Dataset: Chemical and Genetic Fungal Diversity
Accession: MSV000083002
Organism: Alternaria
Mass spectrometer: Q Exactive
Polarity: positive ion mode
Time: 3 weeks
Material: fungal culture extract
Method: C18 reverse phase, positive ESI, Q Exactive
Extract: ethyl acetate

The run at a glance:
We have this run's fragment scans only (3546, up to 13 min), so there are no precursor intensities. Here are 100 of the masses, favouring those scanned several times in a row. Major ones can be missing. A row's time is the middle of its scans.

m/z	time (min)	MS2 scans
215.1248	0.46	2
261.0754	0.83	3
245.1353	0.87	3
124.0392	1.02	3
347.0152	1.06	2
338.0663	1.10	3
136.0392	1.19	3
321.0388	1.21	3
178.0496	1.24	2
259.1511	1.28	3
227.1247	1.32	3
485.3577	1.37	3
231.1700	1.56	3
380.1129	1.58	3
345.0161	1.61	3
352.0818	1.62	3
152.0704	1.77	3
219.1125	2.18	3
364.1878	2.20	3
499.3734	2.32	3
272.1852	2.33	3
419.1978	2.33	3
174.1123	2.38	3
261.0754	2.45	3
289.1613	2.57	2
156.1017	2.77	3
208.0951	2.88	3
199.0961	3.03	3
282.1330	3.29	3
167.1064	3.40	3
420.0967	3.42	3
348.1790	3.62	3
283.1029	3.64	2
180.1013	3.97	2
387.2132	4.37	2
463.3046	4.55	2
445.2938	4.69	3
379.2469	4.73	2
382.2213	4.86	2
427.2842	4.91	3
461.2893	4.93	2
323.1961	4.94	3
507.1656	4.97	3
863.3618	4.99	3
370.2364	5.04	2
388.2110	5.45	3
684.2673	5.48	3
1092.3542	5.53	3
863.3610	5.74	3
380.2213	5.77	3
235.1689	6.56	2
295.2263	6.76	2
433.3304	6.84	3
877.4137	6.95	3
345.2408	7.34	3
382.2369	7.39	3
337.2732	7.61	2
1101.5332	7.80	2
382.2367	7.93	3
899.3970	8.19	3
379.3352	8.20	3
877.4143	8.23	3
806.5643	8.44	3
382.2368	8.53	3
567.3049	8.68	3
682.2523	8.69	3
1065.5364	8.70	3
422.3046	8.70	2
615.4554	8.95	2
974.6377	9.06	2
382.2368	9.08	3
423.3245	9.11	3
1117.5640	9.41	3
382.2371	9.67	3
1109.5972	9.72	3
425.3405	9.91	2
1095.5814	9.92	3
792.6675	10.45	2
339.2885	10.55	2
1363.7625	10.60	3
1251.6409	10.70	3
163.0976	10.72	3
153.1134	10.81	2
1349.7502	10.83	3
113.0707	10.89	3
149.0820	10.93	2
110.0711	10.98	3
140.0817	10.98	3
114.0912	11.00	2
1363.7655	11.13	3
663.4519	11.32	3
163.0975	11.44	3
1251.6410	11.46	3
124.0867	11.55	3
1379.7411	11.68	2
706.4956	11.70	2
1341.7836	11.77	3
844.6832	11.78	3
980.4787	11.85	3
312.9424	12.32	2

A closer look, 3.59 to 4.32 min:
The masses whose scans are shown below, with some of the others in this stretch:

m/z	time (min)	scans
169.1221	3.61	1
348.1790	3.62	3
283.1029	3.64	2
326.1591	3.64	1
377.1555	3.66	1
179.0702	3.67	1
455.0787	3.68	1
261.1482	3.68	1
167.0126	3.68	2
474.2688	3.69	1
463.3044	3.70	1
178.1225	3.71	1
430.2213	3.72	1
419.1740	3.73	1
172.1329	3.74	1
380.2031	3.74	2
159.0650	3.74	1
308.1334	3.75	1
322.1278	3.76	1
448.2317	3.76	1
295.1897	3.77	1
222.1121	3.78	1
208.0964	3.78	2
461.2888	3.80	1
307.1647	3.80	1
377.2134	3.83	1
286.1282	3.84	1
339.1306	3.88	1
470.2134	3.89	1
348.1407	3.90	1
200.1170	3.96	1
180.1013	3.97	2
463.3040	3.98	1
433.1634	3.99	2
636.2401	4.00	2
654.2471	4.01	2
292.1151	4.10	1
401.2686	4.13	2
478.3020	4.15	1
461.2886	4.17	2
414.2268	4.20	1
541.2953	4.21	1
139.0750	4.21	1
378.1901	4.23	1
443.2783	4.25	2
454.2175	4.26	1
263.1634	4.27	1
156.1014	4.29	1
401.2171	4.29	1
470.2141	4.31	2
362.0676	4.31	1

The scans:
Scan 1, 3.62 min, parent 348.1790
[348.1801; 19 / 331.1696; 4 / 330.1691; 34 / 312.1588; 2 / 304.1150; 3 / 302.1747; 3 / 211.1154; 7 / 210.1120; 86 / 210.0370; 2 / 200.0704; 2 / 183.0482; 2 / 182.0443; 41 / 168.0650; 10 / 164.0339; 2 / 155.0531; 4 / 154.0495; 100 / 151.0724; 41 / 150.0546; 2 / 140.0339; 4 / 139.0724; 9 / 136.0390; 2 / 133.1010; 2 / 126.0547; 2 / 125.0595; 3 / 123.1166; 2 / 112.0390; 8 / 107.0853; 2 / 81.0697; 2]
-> Tentative composition C19H26NO5+. (p = 0.74).
Fragment ions: 348.1801 C19H26NO5+ precursor; 330.1691 C19H24NO4+ (H2O lost); 210.1120 C11H16NO3+; 182.0443 C8H8NO4+; 168.0650 C8H10NO3+; 154.0495 C7H8NO3+; 140.0339 C6H6NO3+; 112.0390 C5H6NO2+

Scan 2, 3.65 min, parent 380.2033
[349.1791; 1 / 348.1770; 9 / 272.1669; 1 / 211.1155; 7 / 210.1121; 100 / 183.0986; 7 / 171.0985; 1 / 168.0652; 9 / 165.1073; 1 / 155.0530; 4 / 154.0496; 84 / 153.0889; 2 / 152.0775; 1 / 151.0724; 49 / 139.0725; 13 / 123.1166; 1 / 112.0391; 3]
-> Formula candidates: C18H31NNaO6+, score 0.27. Small ions: 168.0652 C8H10NO3+, 154.0496 C7H8NO3+.

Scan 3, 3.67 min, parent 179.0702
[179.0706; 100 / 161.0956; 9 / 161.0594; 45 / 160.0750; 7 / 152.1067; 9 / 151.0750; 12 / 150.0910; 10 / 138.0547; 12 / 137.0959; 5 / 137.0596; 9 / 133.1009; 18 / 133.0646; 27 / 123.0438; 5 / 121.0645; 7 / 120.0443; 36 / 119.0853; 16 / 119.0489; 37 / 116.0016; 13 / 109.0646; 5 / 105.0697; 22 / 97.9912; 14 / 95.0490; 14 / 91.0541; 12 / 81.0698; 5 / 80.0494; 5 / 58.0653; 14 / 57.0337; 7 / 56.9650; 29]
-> C10H11O3+; most likely C10H10O3 as [M+H]+. No structure assigned. (p = 0.86).
Fragment ions: 179.0706 C10H11O3+ precursor; 161.0594 C10H9O2+ (H2O lost); 151.0750 C9H11O2+ (CO lost); 137.0596 C8H9O2+ (C2H2O lost); 133.0646 C9H9O+ (CH2O2 lost); 123.0438 C7H7O2+ (C3H4O lost); 121.0645 C8H9O+ (C2H2O2 lost); 119.0489 C8H7O+ (C2H4O2 lost); 109.0646 C7H9O+ (C3H2O2 lost); 105.0697 C8H9+ (C2H2O3 lost); 95.0490 C6H7O+ (C4H4O2 lost); 91.0541 C7H7+ (C3H4O3 lost); 81.0698 C6H9+ (C4H2O3 lost); 57.0337 C3H5O+

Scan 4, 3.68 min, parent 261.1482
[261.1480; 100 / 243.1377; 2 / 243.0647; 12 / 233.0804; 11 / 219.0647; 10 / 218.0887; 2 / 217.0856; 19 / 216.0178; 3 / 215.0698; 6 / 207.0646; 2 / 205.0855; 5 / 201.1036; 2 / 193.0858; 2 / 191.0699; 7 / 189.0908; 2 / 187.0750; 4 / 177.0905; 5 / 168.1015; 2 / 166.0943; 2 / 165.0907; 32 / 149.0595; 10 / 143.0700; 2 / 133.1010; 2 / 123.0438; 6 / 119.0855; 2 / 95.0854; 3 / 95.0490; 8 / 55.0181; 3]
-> Ion formula C16H21O3+; adduct and structure open. (p = 0.99).
Fragment ions: 261.1480 C16H21O3+ precursor; 243.1377 C16H19O2+ (H2O lost); 217.0856 C13H13O3+ (C3H8 lost); 205.0855 C12H13O3+ (C4H8 lost); 193.0858 C11H13O3+ (C5H8 lost); 191.0699 C11H11O3+ (C5H10 lost); 189.0908 C12H13O2+ (C4H8O lost); 187.0750 C12H11O2+ (C4H10O lost); 177.0905 C11H13O2+ (C5H8O lost); 165.0907 C10H13O2+ (C6H8O lost); 149.0595 C9H9O2+; 143.0700 C7H11O3+; 133.1010 C10H13+; 123.0438 C7H7O2+; 119.0855 C9H11+; 95.0854 C7H11+; 95.0490 C6H7O+; 55.0181 C3H3O+

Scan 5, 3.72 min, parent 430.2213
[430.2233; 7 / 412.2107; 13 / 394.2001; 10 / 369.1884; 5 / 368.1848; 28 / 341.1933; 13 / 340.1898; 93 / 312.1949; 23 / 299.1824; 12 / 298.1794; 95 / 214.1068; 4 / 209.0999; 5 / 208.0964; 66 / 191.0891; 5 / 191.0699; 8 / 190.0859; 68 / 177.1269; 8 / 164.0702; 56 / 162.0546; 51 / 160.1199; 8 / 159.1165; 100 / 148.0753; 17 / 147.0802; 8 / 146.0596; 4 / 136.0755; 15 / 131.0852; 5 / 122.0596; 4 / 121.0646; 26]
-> Ion formula C24H32NO6+; adduct and structure open. (p = 0.96).
Fragment ions: 430.2233 C24H32NO6+ precursor; 412.2107 C24H30NO5+ (H2O lost); 394.2001 C24H28NO4+ (2 H2O lost); 368.1848 C22H26NO4+ (C2H6O2 lost); 340.1898 C21H26NO3+ (C3H6O3 lost); 312.1949 C20H26NO2+; 298.1794 C19H24NO2+; 208.0964 C11H14NO3+; 191.0699 C11H11O3+; 190.0859 C11H12NO2+; 177.1269 C12H17O+; 164.0702 C9H10NO2+; 162.0546 C9H8NO2+; 159.1165 C12H15+; 148.0753 C9H10NO+; 147.0802 C10H11O+; 146.0596 C9H8NO+; 136.0755 C8H10NO+; 131.0852 C10H11+; 121.0646 C8H9O+

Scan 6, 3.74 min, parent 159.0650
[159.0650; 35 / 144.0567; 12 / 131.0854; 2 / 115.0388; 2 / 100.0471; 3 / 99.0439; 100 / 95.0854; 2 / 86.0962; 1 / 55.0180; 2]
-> Ion formula C7H11O4+; adduct and structure open. (p = 0.92).
Candidates for C7H10O4 [M+H]+, with the chance of each: methyl 4,5-dioxohexanoate, COC(=O)CCC(=O)C(C)=O (0.06); 1,4-dioxonane-5,9-dione, O=C1CCCC(=O)OCCO1 (0.04); not listed (0.90)
Fragment ions: 159.0650 C7H11O4+ precursor; 99.0439 C5H7O2+ (C2H4O2 lost)

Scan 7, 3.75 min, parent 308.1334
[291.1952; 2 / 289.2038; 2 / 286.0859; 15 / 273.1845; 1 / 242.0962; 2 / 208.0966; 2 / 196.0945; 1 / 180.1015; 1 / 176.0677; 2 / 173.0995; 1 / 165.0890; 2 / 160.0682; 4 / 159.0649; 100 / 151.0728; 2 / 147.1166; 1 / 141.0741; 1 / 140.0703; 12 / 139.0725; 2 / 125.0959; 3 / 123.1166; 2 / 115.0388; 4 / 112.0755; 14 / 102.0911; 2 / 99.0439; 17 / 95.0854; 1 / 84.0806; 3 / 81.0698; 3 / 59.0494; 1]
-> C12H22NO8+; most likely C12H18O8 as [M+NH4]+. No structure assigned. (p = 0.95).
Fragment ions: 159.0649 C7H11O4+; 115.0388 C5H7O3+; 99.0439 C5H7O2+

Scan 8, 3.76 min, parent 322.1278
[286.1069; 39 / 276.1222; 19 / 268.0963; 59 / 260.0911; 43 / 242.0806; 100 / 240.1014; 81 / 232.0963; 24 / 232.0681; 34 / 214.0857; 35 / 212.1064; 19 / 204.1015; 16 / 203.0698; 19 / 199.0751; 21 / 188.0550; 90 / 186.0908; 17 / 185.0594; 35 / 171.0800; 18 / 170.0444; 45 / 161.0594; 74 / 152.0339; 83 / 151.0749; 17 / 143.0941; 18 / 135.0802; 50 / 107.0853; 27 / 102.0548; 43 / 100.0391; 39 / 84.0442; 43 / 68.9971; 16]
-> C16H20NO6+; most likely C16H19NO6 as [M+H]+. No structure assigned. (p = 0.98).
Fragment ions: 286.1069 C16H16NO4+ (2 H2O lost); 276.1222 C15H18NO4+ (CH2O2 lost); 268.0963 C16H14NO3+ (3 H2O lost); 260.0911 C14H14NO4+ (C2H6O2 lost); 242.0806 C14H12NO3+; 240.1014 C15H14NO2+; 232.0963 C13H14NO3+ (C3H6O3 lost); 214.0857 C13H12NO2+; 212.1064 C14H14NO+; 204.1015 C12H14NO2+; 203.0698 C12H11O3+; 199.0751 C13H11O2+; 188.0550 C7H10NO5+; 186.0908 C12H12NO+; 185.0594 C12H9O2+; 171.0800 C12H11O+; 170.0444 C7H8NO4+; 161.0594 C10H9O2+; 152.0339 C7H6NO3+; 151.0749 C9H11O2+; 135.0802 C9H11O+; 107.0853 C8H11+; 102.0548 C4H8NO2+; 100.0391 C4H6NO2+; 84.0442 C4H6NO+; 68.9971 C3HO2+

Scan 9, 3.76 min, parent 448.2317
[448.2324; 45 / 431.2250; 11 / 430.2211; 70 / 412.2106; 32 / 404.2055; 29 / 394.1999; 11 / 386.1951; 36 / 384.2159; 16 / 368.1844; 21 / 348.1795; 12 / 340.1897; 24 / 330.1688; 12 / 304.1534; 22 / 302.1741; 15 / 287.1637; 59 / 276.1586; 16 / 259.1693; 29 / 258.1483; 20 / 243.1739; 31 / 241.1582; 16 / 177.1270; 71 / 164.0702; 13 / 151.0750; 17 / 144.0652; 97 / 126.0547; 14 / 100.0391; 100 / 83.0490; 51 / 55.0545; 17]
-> C24H34NO7+; most likely C24H33NO7 as [M+H]+. No structure assigned. (p = 0.94).
Fragment ions: 448.2324 C24H34NO7+ precursor; 430.2211 C24H32NO6+ (H2O lost); 412.2106 C24H30NO5+ (2 H2O lost); 404.2055 C22H30NO6+ (C2H4O lost); 394.1999 C24H28NO4+ (3 H2O lost); 386.1951 C22H28NO5+ (C2H6O2 lost); 384.2159 C23H30NO4+ (CH2O2 + H2O lost); 368.1844 C22H26NO4+; 348.1795 C19H26NO5+; 340.1897 C21H26NO3+; 330.1688 C19H24NO4+; 304.1534 C17H22NO4+; 302.1741 C18H24NO3+; 287.1637 C18H23O3+; 276.1586 C16H22NO3+; 259.1693 C17H23O2+; 258.1483 C16H20NO2+; 243.1739 C17H23O+; 241.1582 C17H21O+; 177.1270 C12H17O+; 164.0702 C9H10NO2+; 151.0750 C9H11O2+; 144.0652 C6H10NO3+; 126.0547 C6H8NO2+; 100.0391 C4H6NO2+; 83.0490 C5H7O+; 55.0545 C4H7+

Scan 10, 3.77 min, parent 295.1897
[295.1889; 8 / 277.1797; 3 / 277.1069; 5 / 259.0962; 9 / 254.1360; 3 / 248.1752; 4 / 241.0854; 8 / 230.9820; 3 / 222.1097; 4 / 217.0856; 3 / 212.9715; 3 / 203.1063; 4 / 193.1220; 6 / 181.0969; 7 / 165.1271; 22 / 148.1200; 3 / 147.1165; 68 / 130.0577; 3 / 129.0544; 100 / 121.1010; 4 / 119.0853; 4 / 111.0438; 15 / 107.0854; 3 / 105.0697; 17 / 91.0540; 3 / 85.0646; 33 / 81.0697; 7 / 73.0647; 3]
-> C17H27O4+; most likely C17H26O4 as [M+H]+. No structure assigned. (p = 0.76).
Fragment ions: 295.1889 C17H27O4+ precursor; 193.1220 C12H17O2+; 165.1271 C11H17O+; 147.1165 C11H15+; 129.0544 C6H9O3+; 119.0853 C9H11+; 111.0438 C6H7O2+; 105.0697 C8H9+; 85.0646 C5H9O+; 81.0697 C6H9+

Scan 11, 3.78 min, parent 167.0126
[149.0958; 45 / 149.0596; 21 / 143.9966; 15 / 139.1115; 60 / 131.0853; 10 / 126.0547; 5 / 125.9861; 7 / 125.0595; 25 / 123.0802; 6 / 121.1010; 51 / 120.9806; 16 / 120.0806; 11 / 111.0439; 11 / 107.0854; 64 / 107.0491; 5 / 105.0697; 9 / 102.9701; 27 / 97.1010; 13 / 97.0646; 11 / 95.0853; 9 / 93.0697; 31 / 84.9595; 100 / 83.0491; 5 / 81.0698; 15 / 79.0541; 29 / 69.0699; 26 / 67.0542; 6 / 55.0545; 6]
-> Reads as inorganic or metal-containing ion. A better scan would help confirm this. (p = 0.78)

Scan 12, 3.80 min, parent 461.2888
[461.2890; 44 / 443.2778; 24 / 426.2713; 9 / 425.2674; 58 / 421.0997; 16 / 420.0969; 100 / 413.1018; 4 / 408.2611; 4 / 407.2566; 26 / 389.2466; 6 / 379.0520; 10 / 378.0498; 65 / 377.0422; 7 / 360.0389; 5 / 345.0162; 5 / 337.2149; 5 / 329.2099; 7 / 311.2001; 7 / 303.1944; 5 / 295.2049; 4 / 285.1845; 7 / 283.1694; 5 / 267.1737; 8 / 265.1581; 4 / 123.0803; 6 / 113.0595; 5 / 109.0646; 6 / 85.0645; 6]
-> C27H41O6+; most likely C27H40O6 as [M+H]+. No structure assigned. Much of the strong signal is not assigned to this ion.

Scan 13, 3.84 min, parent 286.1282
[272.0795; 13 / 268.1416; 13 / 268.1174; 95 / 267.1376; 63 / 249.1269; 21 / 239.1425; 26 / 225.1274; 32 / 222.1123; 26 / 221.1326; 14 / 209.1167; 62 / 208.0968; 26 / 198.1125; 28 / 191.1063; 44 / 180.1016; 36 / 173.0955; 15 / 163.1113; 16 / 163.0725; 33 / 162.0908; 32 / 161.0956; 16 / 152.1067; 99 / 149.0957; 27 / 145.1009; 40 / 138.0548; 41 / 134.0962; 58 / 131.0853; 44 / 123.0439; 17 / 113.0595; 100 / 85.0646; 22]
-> Tentative composition C13H20NO6+. (p = 0.59).
Fragment ions: 268.1174 C13H18NO5+ (H2O lost); 222.1123 C12H16NO3+ (CH2O2 + H2O lost); 209.1167 C12H17O3+ (CH3NO3 lost); 208.0968 C11H14NO3+ (C2H6O3 lost); 198.1125 C10H16NO3+ (C3H4O3 lost); 191.1063 C12H15O2+ (CH5NO4 lost); 180.1016 C10H14NO2+; 173.0955 C12H13O+; 163.1113 C11H15O+; 162.0908 C10H12NO+; 161.0956 C11H13O+; 152.1067 C9H14NO+; 149.0957 C10H13O+; 145.1009 C11H13+; 138.0548 C7H8NO2+; 134.0962 C9H12N+; 131.0853 C10H11+; 123.0439 C7H7O2+; 113.0595 C6H9O2+; 85.0646 C5H9O+

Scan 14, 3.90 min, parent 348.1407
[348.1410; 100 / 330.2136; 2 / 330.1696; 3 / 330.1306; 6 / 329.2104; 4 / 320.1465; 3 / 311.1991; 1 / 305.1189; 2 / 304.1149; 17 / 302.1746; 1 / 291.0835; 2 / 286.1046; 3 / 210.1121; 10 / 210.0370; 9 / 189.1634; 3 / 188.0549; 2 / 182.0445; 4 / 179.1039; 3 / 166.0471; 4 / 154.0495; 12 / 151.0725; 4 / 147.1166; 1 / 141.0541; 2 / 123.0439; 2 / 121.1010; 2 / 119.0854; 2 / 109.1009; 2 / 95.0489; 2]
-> C16H23NNaO6+; most likely C16H23NO6 as [M+Na]+. No structure assigned. (p = 0.96).
Fragment ions: 348.1410 C16H23NNaO6+ precursor; 330.1306 C16H21NNaO5+ (H2O lost); 320.1465 C15H23NNaO5+ (CO lost); 304.1149 C14H19NNaO5+ (C2H4O lost); 291.0835 C13H16NaO6+ (C3H7N lost); 286.1046 C14H17NNaO4+ (C2H6O2 lost); 210.1121 C11H16NO3+; 210.0370 C7H9NNaO5+; 189.1634 C14H21+; 188.0549 C7H10NO5+; 182.0445 C8H8NO4+; 179.1039 C9H16NaO2+; 166.0471 C6H9NNaO3+; 154.0495 C7H8NO3+; 151.0725 C7H12NaO2+; 147.1166 C11H15+; 141.0541 C7H9O3+; 123.0439 C7H7O2+; 121.1010 C9H13+; 119.0854 C9H11+; 109.1009 C8H13+; 95.0489 C6H7O+

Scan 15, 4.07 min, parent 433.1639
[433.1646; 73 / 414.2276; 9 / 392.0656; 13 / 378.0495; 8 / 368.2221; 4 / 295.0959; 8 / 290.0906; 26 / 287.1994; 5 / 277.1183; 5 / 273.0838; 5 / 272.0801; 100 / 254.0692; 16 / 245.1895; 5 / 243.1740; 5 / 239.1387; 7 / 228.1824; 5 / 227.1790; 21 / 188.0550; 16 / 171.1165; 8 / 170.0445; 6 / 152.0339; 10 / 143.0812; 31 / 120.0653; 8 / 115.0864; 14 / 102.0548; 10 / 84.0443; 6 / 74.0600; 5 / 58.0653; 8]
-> Small ions: 171.1165 C13H15+, 170.0445 C7H8NO4+, 143.0812 C6H11N2O2+, 120.0653 C4H10NO3+, 115.0864 C5H11N2O+, 102.0548 C4H8NO2+, 84.0443 C4H6NO+, 74.0600 C3H8NO+, 58.0653 C3H8N+.

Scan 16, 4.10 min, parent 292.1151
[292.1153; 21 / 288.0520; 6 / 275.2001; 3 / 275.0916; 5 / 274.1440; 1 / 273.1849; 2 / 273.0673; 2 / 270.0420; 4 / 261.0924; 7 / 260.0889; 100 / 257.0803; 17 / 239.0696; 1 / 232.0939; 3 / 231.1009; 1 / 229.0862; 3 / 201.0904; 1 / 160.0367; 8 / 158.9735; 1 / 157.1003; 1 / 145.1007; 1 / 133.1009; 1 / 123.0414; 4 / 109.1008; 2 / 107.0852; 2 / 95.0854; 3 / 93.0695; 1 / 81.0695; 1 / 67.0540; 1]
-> C13H19NNaO5+; most likely C13H19NO5 as [M+Na]+. No structure assigned. (p = 0.91).
Fragment ions: 292.1153 C13H19NNaO5+ precursor; 260.0889 C12H15NNaO4+ (CH4O lost); 160.0367 C7H7NNaO2+; 123.0414 C5H8NaO2+

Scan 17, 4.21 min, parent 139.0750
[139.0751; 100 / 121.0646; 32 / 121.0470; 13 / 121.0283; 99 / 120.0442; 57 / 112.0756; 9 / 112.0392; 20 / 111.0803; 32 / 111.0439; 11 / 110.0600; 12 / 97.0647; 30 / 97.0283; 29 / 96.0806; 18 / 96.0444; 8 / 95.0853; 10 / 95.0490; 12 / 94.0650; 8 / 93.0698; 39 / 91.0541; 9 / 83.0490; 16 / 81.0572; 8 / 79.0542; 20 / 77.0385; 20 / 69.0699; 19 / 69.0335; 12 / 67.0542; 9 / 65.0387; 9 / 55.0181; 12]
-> Ion formula C8H11O2+; adduct and structure open. (p = 1.00).
Fragment ions: 139.0751 C8H11O2+ precursor; 121.0646 C8H9O+ (H2O lost); 111.0803 C7H11O+ (CO lost); 111.0439 C6H7O2+ (C2H4 lost); 97.0647 C6H9O+ (C2H2O lost); 97.0283 C5H5O2+ (C3H6 lost); 95.0853 C7H11+ (CO2 lost); 95.0490 C6H7O+ (C2H4O lost); 93.0698 C7H9+ (CH2O2 lost); 91.0541 C7H7+ (CH4O2 lost); 83.0490 C5H7O+ (C3H4O lost); 79.0542 C6H7+ (C2H4O2 lost); 77.0385 C6H5+ (C2H6O2 lost); 69.0699 C5H9+ (C3H2O2 lost); 69.0335 C4H5O+ (C4H6O lost); 67.0542 C5H7+ (C3H4O2 lost); 65.0387 C5H5+ (C3H6O2 lost); 55.0181 C3H3O+ (C5H8O lost)

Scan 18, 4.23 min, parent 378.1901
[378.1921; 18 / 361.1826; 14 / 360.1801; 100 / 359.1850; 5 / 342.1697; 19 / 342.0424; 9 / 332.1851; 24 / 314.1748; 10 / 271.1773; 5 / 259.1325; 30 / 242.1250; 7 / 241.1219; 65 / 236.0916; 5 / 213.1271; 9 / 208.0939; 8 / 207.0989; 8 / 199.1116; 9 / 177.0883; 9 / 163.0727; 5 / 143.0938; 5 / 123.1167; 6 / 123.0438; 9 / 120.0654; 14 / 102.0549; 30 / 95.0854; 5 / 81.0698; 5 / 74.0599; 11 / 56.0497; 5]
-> C20H28NO6+; most likely C20H27NO6 as [M+H]+. No structure assigned. (p = 0.82).
Fragment ions: 378.1921 C20H28NO6+ precursor; 360.1801 C20H26NO5+ (H2O lost); 342.1697 C20H24NO4+ (2 H2O lost); 332.1851 C19H26NO4+ (CH2O2 lost); 314.1748 C19H24NO3+ (CH2O2 + H2O lost); 259.1325 C16H19O3+; 241.1219 C16H17O2+; 236.0916 C12H14NO4+; 213.1271 C15H17O+; 199.1116 C14H15O+; 123.1167 C9H15+; 123.0438 C7H7O2+; 120.0654 C4H10NO3+; 102.0549 C4H8NO2+; 95.0854 C7H11+; 81.0698 C6H9+; 74.0599 C3H8NO+; 56.0497 C3H6N+

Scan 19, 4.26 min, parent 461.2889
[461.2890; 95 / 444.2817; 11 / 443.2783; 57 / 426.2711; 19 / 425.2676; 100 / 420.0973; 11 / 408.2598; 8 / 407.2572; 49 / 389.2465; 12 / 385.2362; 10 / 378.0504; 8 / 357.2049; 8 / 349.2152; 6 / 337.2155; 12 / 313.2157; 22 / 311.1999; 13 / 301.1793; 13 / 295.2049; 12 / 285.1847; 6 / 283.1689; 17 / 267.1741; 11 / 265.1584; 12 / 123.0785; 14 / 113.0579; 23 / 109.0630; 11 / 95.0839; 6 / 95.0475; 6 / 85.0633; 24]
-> C27H41O6+; most likely C27H40O6 as [M+H]+. No structure assigned. (p = 0.76).
Fragment ions: 461.2890 C27H41O6+ precursor; 443.2783 C27H39O5+ (H2O lost); 425.2676 C27H37O4+ (2 H2O lost); 407.2572 C27H35O3+ (3 H2O lost); 389.2465 C27H33O2+; 385.2362 C24H33O4+ (C3H8O2 lost); 357.2049 C22H29O4+; 349.2152 C24H29O2+; 313.2157 C21H29O2+; 311.1999 C21H27O2+; 301.1793 C19H25O3+; 295.2049 C21H27O+; 285.1847 C19H25O2+; 283.1689 C19H23O2+; 267.1741 C19H23O+

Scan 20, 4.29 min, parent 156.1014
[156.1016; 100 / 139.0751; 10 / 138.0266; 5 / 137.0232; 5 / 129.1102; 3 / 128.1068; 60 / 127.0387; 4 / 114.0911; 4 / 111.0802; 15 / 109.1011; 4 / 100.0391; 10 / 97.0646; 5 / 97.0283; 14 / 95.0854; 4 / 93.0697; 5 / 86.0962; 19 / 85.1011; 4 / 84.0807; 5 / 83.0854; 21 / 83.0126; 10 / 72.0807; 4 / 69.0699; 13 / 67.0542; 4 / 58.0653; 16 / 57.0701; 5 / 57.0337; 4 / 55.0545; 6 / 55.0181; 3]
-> Formula C8H13NO2, ion [M+H]+. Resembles Bemegride (CCC1(C)CC(=O)NC(=O)C1) but not peak for peak; possibly an isomer.
Fragment ions: 156.1016 C8H14NO2+ precursor; 139.0751 C8H11O2+ (NH3 lost); 128.1068 C7H14NO+ (CO lost); 114.0911 C6H12NO+ (C2H2O lost); 111.0802 C7H11O+ (CH3NO lost); 97.0646 C6H9O+ (C2H5NO lost); 93.0697 C7H9+ (CH5NO2 lost); 86.0962 C5H12N+ (C3H2O2 lost); 85.1011 C6H13+ (C2HNO2 lost); 83.0854 C6H11+ (C2H3NO2 lost); 72.0807 C4H10N+ (C4H4O2 lost); 69.0699 C5H9+ (C3H5NO2 lost); 67.0542 C5H7+ (C3H7NO2 lost); 57.0701 C4H9+ (C4H5NO2 lost); 55.0545 C4H7+; 55.0181 C3H3O+

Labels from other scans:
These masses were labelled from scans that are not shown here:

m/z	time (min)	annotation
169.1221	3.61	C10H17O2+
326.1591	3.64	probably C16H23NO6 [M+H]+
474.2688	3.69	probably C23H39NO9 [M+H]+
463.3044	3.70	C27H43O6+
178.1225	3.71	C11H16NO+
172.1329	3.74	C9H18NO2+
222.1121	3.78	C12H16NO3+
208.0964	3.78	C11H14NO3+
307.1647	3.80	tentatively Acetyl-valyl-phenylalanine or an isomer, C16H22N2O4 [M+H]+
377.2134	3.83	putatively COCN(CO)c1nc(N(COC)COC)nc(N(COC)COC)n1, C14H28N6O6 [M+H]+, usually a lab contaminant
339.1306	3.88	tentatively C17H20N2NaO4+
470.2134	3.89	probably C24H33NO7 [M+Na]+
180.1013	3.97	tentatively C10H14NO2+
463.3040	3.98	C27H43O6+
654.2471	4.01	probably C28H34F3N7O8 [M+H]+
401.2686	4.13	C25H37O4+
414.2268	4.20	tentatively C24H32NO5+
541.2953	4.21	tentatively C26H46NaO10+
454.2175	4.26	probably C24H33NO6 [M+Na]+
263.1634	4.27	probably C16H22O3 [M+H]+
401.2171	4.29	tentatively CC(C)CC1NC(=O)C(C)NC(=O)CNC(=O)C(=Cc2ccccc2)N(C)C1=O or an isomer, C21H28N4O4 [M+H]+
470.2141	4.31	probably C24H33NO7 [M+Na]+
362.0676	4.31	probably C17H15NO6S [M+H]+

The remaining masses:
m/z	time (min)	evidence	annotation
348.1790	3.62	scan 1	tentatively C19H26NO5+
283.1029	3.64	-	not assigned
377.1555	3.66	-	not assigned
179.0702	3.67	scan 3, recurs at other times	probably C10H10O3 [M+H]+ (perhaps background, or a peak's tail)
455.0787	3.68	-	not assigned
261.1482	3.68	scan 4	C16H21O3+
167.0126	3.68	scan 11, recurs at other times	probably an inorganic or metal-containing ion (perhaps background, or a peak's tail)
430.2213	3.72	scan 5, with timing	probably [M+H-H2O]+ of the molecule that gives 448.2317 (C24H33NO7)
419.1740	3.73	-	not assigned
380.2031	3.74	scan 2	not assigned
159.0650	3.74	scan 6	C7H11O4+
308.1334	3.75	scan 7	probably C12H18O8 [M+NH4]+
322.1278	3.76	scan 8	probably C16H19NO6 [M+H]+
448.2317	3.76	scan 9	probably C24H33NO7 [M+H]+
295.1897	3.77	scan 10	probably C17H26O4 [M+H]+
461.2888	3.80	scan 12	probably C27H40O6 [M+H]+ (the spectrum may be mixed)
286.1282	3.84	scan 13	tentatively C13H20NO6+
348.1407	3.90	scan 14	probably C16H23NO6 [M+Na]+
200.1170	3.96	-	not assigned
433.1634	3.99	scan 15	not assigned
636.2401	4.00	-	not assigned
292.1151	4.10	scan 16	probably C13H19NO5 [M+Na]+
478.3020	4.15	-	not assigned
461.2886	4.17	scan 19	probably C27H40O6 [M+H]+
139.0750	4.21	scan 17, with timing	probably [M+H-NH3]+ of the molecule that gives 156.1014 (tentatively Bemegride or an isomer)
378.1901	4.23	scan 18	probably C20H27NO6 [M+H]+
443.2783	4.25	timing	probably [M+H-H2O]+ of the molecule that gives 461.2886 (C27H40O6)
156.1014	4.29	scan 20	tentatively Bemegride or an isomer, C8H13NO2 [M+H]+

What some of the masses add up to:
- At 3.76 min, 2 masses probably come from one molecule, C24H33NO7: 448.2317 [M+H]+ and 430.2213 [M+H-H2O]+.
- At 4.17 min, 2 masses probably come from one molecule, C27H40O6: 461.2886 [M+H]+ and 443.2783 [M+H-H2O]+.
- At 4.29 min, 2 masses probably come from one molecule, tentatively Bemegride or an isomer (C8H13NO2): 156.1014 [M+H]+ and 139.0750 [M+H-NH3]+.